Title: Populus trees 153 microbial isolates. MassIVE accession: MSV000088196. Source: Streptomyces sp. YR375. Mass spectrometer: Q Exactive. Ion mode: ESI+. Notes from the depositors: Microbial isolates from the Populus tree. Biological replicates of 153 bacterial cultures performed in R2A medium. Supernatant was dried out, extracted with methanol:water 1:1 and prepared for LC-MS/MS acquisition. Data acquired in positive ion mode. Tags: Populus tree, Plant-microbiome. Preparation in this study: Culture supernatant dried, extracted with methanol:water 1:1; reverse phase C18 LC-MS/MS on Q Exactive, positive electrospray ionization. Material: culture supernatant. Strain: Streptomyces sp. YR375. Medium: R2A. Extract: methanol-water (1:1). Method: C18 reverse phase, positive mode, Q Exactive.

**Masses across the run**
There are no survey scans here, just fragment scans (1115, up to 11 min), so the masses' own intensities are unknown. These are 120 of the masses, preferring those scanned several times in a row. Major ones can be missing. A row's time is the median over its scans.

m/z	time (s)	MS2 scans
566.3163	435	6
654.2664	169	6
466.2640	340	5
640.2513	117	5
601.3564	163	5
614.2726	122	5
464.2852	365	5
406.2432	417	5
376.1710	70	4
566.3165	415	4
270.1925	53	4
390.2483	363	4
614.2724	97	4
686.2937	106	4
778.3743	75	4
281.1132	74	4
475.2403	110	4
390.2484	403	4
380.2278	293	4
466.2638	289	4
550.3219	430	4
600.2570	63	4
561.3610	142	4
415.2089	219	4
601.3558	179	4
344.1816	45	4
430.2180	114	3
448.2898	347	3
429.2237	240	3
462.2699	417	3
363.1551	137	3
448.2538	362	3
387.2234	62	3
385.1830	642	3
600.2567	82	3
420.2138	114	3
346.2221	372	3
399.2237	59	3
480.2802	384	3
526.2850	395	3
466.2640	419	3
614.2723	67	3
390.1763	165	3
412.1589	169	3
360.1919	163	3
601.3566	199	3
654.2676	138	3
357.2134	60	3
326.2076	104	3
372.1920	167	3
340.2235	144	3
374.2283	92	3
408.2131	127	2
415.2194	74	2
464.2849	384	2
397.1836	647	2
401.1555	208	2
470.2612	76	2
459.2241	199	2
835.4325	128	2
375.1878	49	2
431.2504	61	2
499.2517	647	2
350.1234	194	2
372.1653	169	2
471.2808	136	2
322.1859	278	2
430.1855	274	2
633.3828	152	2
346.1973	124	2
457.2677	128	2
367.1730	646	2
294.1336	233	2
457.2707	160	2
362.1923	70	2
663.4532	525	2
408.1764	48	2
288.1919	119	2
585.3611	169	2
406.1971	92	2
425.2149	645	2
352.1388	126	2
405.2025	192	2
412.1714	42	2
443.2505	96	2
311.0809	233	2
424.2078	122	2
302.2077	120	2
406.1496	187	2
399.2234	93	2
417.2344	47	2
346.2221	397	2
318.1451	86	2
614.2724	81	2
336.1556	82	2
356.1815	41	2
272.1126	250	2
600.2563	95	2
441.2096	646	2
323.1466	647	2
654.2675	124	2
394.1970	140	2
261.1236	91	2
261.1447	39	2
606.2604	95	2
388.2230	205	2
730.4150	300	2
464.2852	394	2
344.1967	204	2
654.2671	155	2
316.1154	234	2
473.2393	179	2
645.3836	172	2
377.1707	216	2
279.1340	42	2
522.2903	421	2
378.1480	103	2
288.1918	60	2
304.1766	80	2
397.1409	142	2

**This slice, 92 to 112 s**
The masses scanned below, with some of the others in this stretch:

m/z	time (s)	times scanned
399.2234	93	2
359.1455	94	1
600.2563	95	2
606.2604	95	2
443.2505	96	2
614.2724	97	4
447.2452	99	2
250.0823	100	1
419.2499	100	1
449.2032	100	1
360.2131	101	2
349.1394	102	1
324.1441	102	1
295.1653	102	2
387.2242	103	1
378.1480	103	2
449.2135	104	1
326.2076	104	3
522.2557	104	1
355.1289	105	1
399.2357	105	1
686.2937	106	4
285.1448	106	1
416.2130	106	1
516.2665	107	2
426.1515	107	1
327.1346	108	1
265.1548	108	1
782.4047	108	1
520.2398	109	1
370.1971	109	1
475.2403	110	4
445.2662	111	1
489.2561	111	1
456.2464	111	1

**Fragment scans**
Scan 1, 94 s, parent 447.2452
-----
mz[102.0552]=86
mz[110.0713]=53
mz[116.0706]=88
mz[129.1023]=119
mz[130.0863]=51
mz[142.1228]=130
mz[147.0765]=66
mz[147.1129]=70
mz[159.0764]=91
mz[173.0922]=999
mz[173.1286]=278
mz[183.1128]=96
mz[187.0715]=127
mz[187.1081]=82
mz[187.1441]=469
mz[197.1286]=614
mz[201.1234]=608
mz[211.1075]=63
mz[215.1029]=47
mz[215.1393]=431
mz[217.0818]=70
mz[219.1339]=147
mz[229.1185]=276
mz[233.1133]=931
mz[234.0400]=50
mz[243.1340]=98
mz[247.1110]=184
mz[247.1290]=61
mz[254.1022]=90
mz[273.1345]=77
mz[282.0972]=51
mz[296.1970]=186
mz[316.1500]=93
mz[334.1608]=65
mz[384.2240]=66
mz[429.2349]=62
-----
C19H35N4O8+; most likely C19H34N4O8 as [M+H]+. No structure assigned.
Annotated peaks: 102.0552 C4H8NO2+; 110.0713 C5H8N3+; 116.0706 C5H10NO2+; 129.1023 C6H13N2O+; 130.0863 C6H12NO2+; 142.1228 C8H16NO+; 147.0765 C5H11N2O3+; 147.1129 C6H15N2O2+; 159.0764 C6H11N2O3+; 173.0922 C7H13N2O3+; 173.1286 C8H17N2O2+; 183.1128 C9H15N2O2+; 187.0715 C7H11N2O4+; 187.1081 C8H15N2O3+; 187.1441 C9H19N2O2+; 197.1286 C10H17N2O2+; 201.1234 C9H17N2O3+; 211.1075 C10H15N2O3+; 215.1029 C9H15N2O4+; 215.1393 C10H19N2O3+; 217.0818 C8H13N2O5+; 219.1339 C9H19N2O4+; 229.1185 C10H17N2O4+; 233.1133 C9H17N2O5+; 234.0400 C11H8NO5+; 243.1340 C11H19N2O4+; 247.1290 C10H19N2O5+; 254.1022 C12H16NO5+; 273.1345 C13H21O6+; 296.1970 C15H26N3O3+; 316.1500 C13H22N3O6+; 334.1608 C13H24N3O7+; 429.2349 C19H33N4O7+ (H2O lost)

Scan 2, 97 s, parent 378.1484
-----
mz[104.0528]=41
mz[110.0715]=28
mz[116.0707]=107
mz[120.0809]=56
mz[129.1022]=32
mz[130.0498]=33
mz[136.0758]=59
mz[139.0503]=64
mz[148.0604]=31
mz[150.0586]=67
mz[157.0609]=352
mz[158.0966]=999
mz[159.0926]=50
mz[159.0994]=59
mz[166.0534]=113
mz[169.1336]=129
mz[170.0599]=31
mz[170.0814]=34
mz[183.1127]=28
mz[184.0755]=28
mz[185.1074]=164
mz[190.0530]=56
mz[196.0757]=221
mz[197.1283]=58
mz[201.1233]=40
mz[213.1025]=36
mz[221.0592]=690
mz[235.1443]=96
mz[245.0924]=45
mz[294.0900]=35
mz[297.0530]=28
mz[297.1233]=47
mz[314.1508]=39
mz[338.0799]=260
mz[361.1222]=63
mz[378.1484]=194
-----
C18H24N3O4S+; most likely C18H23N3O4S as [M+H]+. No structure assigned.
Annotated peaks: 104.0528 C4H10NS+; 116.0707 C5H10NO2+; 120.0809 C8H10N+; 136.0758 C8H10NO+; 139.0503 C6H7N2O2+; 150.0586 C5H12NO2S+; 157.0609 C6H9N2O3+; 158.0966 C11H12N+; 159.0926 C10H11N2+; 166.0534 C5H12NO3S+; 169.1336 C9H17N2O+; 185.1074 C12H13N2+; 190.0530 C7H12NO3S+; 197.1283 C10H17N2O2+; 201.1233 C9H17N2O3+; 235.1443 C13H19N2O2+; 245.0924 C13H13N2O3+; 297.1233 C17H17N2O3+; 361.1222 C18H21N2O4S+ (NH3 lost); 378.1484 C18H24N3O4S+ (precursor)
Candidates for C18H23N3O4S [M+H]+, with the chance of each: 0.10 CC1NC(C(=O)NC(CC[S+](C)[O-])C(=O)O)Cc2c1[nH]c1ccccc21 (in silico); 0.90 other

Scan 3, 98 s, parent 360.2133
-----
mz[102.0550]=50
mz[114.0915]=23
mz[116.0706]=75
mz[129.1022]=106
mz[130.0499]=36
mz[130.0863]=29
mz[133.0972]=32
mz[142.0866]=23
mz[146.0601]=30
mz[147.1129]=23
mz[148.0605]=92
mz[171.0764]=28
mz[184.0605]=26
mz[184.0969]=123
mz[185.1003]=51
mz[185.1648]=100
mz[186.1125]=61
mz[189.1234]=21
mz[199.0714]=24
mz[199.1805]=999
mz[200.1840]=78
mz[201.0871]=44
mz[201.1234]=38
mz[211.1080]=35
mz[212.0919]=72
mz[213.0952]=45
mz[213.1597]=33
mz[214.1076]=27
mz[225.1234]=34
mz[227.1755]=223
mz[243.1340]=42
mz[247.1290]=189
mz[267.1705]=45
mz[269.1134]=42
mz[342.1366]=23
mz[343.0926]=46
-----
C16H30N3O6+; most likely C16H29N3O6 as [M+H]+. No structure assigned.
Annotated peaks: 102.0550 C4H8NO2+; 116.0706 C5H10NO2+; 129.1022 C6H13N2O+; 148.0605 C5H10NO4+; 184.0969 C9H14NO3+; 185.1648 C10H21N2O+; 186.1125 C9H16NO3+; 199.1805 C11H23N2O+; 201.0871 C8H13N2O4+; 212.0919 C10H14NO4+; 227.1755 C12H23N2O2+; 243.1340 C11H19N2O4+; 247.1290 C10H19N2O5+; 267.1705 C14H23N2O3+ (C2H7NO3 lost)

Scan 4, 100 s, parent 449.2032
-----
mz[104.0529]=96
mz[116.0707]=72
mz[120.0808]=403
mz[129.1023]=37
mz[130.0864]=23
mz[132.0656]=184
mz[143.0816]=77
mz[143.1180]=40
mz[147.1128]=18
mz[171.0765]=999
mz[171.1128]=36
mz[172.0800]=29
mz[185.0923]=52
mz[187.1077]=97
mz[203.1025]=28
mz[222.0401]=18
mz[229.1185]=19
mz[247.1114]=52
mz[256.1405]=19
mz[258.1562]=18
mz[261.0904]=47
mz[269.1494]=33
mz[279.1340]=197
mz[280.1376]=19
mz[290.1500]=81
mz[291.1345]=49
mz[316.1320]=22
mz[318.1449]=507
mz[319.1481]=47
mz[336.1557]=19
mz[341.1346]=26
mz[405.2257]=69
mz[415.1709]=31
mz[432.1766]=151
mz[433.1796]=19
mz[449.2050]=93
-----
C21H29N4O7+; most likely C21H28N4O7 as [M+H]+. No structure assigned. Likely class: Carboxylic acids and derivatives.
Annotated peaks: 116.0707 C5H10NO2+; 120.0808 C8H10N+; 132.0656 C5H10NO3+; 143.0816 C6H11N2O2+; 143.1180 C7H15N2O+; 171.0765 C7H11N2O3+; 185.0923 C8H13N2O3+; 187.1077 C8H15N2O3+; 247.1114 C18H15O+; 261.0904 C18H13O2+; 279.1340 C14H19N2O4+; 290.1500 C15H20N3O3+; 291.1345 C15H19N2O4+; 318.1449 C16H20N3O4+; 432.1766 C21H26N3O7+ (NH3 lost); 449.2050 C21H29N4O7+ (precursor)

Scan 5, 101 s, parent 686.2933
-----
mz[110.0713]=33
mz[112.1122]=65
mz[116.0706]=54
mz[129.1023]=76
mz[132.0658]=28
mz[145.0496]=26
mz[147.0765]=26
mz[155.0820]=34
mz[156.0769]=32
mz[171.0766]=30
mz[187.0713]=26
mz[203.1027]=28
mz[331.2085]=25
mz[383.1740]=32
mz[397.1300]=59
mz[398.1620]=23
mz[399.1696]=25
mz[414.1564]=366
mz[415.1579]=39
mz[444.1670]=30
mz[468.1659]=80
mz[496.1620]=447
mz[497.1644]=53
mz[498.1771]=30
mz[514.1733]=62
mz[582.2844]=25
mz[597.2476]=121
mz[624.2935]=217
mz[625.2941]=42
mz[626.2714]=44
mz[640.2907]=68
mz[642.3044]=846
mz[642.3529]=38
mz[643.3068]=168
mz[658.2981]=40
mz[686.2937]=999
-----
Neutral losses: CO2 to 642.3044. Small ions: 129.1023 C6H13N2O+, 116.0706 C5H10NO2+, 112.1122 C7H14N+. Formula candidates: C34H44N3O12+, score 0.17. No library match.

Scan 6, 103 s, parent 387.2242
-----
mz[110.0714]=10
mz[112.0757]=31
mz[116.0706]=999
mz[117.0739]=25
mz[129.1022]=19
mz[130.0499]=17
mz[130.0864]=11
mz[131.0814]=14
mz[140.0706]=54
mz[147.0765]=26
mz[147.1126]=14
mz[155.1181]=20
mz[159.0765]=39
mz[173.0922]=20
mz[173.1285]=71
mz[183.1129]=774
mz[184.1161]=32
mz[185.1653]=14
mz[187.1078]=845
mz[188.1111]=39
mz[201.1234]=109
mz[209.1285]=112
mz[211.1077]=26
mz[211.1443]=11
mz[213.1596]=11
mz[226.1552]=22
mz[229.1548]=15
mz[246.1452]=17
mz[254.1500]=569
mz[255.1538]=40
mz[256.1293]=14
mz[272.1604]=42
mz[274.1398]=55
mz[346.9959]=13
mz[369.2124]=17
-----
C17H31N4O6+; most likely C17H30N4O6 as [M+H]+. No structure assigned. Likely class: Polypeptides.
Annotated peaks: 116.0706 C5H10NO2+; 140.0706 C7H10NO2+; 173.1285 C8H17N2O2+; 183.1129 C9H15N2O2+; 187.1078 C8H15N2O3+; 201.1234 C9H17N2O3+; 209.1285 C11H17N2O2+; 254.1500 C12H20N3O3+; 272.1604 C12H22N3O4+; 274.1398 C11H20N3O5+

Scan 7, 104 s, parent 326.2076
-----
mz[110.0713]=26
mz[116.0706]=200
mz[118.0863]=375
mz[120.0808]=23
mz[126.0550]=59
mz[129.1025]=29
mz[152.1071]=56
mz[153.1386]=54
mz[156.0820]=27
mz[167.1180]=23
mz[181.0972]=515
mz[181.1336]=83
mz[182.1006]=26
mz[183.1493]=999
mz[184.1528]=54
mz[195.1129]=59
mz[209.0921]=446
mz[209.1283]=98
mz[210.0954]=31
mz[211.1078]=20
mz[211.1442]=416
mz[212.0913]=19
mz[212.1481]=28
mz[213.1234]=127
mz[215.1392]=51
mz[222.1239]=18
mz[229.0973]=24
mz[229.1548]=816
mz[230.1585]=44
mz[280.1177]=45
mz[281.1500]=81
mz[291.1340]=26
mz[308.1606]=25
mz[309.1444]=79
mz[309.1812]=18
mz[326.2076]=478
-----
C16H28N3O4+; most likely C16H27N3O4 as [M+H]+. No structure assigned. Likely class: Polypeptides.
Annotated peaks: 116.0706 C5H10NO2+; 118.0863 C5H12NO2+; 126.0550 C6H8NO2+; 152.1071 C9H14NO+; 153.1386 C9H17N2+; 181.0972 C9H13N2O2+; 181.1336 C10H17N2O+; 183.1493 C10H19N2O+; 195.1129 C10H15N2O2+; 209.0921 C10H13N2O3+; 209.1283 C11H17N2O2+; 211.1442 C11H19N2O2+; 213.1234 C10H17N2O3+; 215.1392 C10H19N2O3+; 229.1548 C11H21N2O3+ (C5H7NO lost); 281.1500 C14H21N2O4+ (C2H7N lost); 326.2076 C16H28N3O4+ (precursor)
Candidates for C16H27N3O4 [M+H]+, with the chance of each: 0.20 Pro-Pro-Ile, CCC(C)C(NC(=O)C1CCCN1C(=O)C1CCCN1)C(=O)O; 0.08 Pro-Pro-Leu, CC(C)CC(NC(=O)C1CCCN1C(=O)C1CCCN1)C(=O)O; 0.72 other

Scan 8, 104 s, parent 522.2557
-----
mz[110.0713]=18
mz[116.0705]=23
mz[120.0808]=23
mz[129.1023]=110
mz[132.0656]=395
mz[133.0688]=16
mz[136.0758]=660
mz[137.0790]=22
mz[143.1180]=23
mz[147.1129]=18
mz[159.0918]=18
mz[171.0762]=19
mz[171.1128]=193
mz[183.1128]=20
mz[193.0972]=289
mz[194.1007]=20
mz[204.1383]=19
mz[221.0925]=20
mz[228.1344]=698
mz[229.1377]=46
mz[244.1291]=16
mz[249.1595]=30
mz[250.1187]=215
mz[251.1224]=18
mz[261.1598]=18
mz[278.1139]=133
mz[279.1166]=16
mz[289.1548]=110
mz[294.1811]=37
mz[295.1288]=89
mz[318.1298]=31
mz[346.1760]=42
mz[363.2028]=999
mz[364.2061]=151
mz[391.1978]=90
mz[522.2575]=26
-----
C24H36N5O8+; most likely C24H35N5O8 as [M+H]+. No structure assigned.
Annotated peaks: 129.1023 C6H13N2O+; 132.0656 C5H10NO3+; 136.0758 C8H10NO+; 171.1128 C8H15N2O2+; 193.0972 C10H13N2O2+; 228.1344 C10H18N3O3+; 250.1187 C12H16N3O3+; 278.1139 C13H16N3O4+; 289.1548 C16H21N2O3+; 295.1288 C14H19N2O5+; 346.1760 C18H24N3O4+; 391.1978 C19H27N4O5+; 522.2575 C24H36N5O8+ (precursor)

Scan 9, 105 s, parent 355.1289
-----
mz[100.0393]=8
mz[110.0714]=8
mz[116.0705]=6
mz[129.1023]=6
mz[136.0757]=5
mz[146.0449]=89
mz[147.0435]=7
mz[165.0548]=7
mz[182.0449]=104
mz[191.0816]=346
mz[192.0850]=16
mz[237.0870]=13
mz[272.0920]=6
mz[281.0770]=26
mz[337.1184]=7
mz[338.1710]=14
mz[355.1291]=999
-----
Formula C19H18N2O5 ([M+H]+), rings plus double bonds: 12. No structure assigned.
Annotated peaks: 146.0449 C5H8NO4+; 182.0449 C8H8NO4+; 191.0816 C10H11N2O2+; 355.1291 C19H19N2O5+ (precursor)

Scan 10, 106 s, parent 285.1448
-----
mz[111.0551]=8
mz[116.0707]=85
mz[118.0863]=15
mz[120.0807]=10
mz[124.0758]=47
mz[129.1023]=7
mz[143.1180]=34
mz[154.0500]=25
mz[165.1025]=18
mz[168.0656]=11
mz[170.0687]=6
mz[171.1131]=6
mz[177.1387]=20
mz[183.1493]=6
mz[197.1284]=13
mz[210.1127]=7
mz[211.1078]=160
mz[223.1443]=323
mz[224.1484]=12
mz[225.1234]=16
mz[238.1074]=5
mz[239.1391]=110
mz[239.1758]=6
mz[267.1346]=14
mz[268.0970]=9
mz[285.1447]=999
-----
Ion formula C13H21N2O5+; adduct and structure open.
Annotated peaks: 116.0707 C5H10NO2+; 118.0863 C5H12NO2+; 124.0758 C7H10NO+; 143.1180 C7H15N2O+; 154.0500 C7H8NO3+; 165.1025 C9H13N2O+; 177.1387 C11H17N2+; 197.1284 C10H17N2O2+ (C3H4O3 lost); 211.1078 C10H15N2O3+ (C3H6O2 lost); 223.1443 C12H19N2O2+ (CH2O3 lost); 225.1234 C11H17N2O3+ (C2H4O2 lost); 239.1391 C12H19N2O3+ (CH2O2 lost); 267.1346 C13H19N2O4+ (H2O lost); 285.1447 C13H21N2O5+ (precursor)

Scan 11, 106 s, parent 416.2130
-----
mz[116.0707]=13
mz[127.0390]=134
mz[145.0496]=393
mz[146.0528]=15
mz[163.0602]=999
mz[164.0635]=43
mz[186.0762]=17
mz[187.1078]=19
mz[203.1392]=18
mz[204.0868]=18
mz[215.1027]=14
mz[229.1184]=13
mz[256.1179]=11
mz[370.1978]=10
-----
C16H34NO11+; most likely C16H30O11 as [M+NH4]+. No structure assigned.
Annotated peaks: 127.0390 C6H7O3+; 145.0496 C6H9O4+; 163.0602 C6H11O5+
Candidates for C16H30O11 [M+NH4]+, with the chance of each: 0.09 CCCCOC1OC(CO)C(OC2OC(CO)C(O)C(O)C2O)C(O)C1O; 0.04 CC(C)(C)OC1OC(COC2OC(CO)C(O)C(O)C2O)C(O)C(O)C1O; 0.87 other

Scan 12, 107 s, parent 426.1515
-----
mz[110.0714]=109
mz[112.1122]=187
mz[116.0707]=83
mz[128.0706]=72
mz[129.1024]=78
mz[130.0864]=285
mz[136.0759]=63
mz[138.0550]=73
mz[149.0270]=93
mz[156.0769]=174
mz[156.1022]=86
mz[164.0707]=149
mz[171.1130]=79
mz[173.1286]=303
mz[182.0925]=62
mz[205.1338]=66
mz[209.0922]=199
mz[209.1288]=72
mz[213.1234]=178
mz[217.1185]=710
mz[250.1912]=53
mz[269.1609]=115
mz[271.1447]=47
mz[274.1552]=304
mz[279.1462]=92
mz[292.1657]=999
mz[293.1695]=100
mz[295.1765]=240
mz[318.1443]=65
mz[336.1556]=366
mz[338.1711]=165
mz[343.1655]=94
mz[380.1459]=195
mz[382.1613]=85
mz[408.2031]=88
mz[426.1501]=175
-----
Neutral losses: CH2O2 to 380.1459. Formula candidates: C19H28N3O4S2+, score 0.65. If right, neutral C19H27N3O4S2, [M+H]+. If C19H28N3O4S2+: peaks explained: 382.1613 C18H28N3O2S2+, 380.1459 C18H26N3O2S2+, 343.1655 C19H23N2O4+, 338.1711 C17H28N3S2+, 336.1556 C17H26N3S2+, 318.1443 C16H20N3O4+, 292.1657 C15H22N3O3+, 274.1552 C15H20N3O2+, 271.1447 C16H19N2O2+, 250.1912 C14H24N3O+, 217.1185 C9H17N2O4+, 213.1234 C10H17N2O3+, 209.1288 C11H17N2O2+, 209.0922 C10H13N2O3+, 205.1338 C12H17N2O+, 182.0925 C8H12N3O2+, 173.1286 C8H17N2O2+, 171.1130 C8H15N2O2+, 164.0707 C9H10NO2+, 156.1022 C8H14NO2+, 156.0769 C6H10N3O2+, 149.0270 C5H9O3S+, 138.0550 C7H8NO2+, 136.0759 C8H10NO+, 130.0864 C6H12NO2+, 129.1024 C6H13N2O+, 128.0706 C6H10NO2+, 116.0707 C5H10NO2+, 112.1122 C7H14N+, 110.0714 C5H8N3+. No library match.

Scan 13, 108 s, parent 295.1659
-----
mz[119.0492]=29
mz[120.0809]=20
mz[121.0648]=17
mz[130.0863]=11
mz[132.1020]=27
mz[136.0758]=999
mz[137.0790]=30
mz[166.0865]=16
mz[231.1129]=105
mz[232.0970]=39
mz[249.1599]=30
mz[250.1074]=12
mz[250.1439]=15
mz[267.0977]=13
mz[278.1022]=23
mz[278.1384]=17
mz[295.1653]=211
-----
[M+H]+, C15H22N2O4, C(=O)(O)C(CC(C)C)NC(=O)C(N)Cc1ccc(O)cc1, H-Tyr-Leu-OH [level 2] The isomer H-Tyr-Ile-OH (CCC(C)C(NC(=O)C(N)Cc1ccc(O)cc1)C(=O)O) fits about as well. Class: Organic acids and derivatives > Carboxylic acids and derivatives.
Annotated peaks: 119.0492 C8H7O+; 121.0648 C8H9O+; 130.0863 C6H12NO2+; 132.1020 C6H14NO2+; 136.0758 C8H10NO+; 249.1599 C14H21N2O2+ (CH2O2 lost); 250.1439 C14H20NO3+ (CH3NO lost); 278.1384 C15H20NO4+ (NH3 lost); 295.1653 C15H23N2O4+ (precursor)

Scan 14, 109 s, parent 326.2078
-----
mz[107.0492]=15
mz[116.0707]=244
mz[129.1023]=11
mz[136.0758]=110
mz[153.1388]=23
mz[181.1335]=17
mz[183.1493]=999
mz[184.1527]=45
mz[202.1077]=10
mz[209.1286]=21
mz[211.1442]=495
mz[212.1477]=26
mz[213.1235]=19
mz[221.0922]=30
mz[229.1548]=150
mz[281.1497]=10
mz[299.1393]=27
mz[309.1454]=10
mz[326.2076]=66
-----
C16H28N3O4+; most likely C16H27N3O4 as [M+H]+. No structure assigned.
Annotated peaks: 116.0707 C5H10NO2+; 136.0758 C8H10NO+; 183.1493 C10H19N2O+; 211.1442 C11H19N2O2+; 229.1548 C11H21N2O3+ (C5H7NO lost); 326.2076 C16H28N3O4+ (precursor)

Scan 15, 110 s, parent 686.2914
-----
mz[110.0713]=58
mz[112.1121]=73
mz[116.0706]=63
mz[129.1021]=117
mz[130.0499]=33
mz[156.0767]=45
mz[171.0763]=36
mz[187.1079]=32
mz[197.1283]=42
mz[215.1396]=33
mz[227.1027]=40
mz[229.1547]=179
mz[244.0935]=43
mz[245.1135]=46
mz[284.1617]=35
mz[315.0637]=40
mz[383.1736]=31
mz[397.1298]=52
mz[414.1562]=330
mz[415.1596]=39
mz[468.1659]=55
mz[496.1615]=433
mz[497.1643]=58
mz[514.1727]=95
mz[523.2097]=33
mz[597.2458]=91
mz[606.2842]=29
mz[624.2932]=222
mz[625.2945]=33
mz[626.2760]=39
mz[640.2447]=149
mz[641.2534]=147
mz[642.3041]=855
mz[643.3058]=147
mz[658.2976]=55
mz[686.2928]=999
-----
Small ions: 156.0767 C6H10N3O2+, 129.1021 C6H13N2O+, 116.0706 C5H10NO2+, 112.1121 C7H14N+, 110.0713 C5H8N3+. Formula: undetermined. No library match.

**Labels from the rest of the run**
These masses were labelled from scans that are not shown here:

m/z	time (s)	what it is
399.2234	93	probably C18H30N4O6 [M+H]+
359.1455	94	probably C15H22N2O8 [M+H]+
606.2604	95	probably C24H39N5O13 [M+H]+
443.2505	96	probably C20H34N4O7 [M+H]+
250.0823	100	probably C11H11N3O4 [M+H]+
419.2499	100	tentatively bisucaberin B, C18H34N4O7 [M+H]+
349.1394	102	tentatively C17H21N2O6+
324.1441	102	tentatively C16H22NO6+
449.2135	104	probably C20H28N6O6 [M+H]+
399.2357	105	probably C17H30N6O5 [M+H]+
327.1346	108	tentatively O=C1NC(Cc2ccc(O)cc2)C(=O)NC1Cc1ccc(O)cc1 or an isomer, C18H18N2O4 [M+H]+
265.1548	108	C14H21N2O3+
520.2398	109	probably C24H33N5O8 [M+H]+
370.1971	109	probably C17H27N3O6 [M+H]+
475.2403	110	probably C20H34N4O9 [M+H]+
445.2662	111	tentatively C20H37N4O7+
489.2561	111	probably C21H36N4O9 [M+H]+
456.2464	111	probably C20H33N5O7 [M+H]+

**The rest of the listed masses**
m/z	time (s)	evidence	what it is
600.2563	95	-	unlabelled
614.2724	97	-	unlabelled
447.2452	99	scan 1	probably C19H34N4O8 [M+H]+
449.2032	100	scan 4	probably C21H28N4O7 [M+H]+
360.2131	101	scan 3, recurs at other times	probably C16H29N3O6 [M+H]+ (perhaps background, or a peak's tail)
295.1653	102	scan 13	putatively H-Tyr-Leu-OH or an isomer, C15H22N2O4 [M+H]+
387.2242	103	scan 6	probably C17H30N4O6 [M+H]+
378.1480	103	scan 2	probably C18H23N3O4S [M+H]+
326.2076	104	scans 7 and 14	probably C16H27N3O4 [M+H]+
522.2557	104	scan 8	probably C24H35N5O8 [M+H]+
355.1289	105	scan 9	probably C19H18N2O5 [M+H]+
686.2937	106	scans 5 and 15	unlabelled
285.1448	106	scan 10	C13H21N2O5+
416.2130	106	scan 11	probably C16H30O11 [M+NH4]+
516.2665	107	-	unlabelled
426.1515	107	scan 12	unlabelled
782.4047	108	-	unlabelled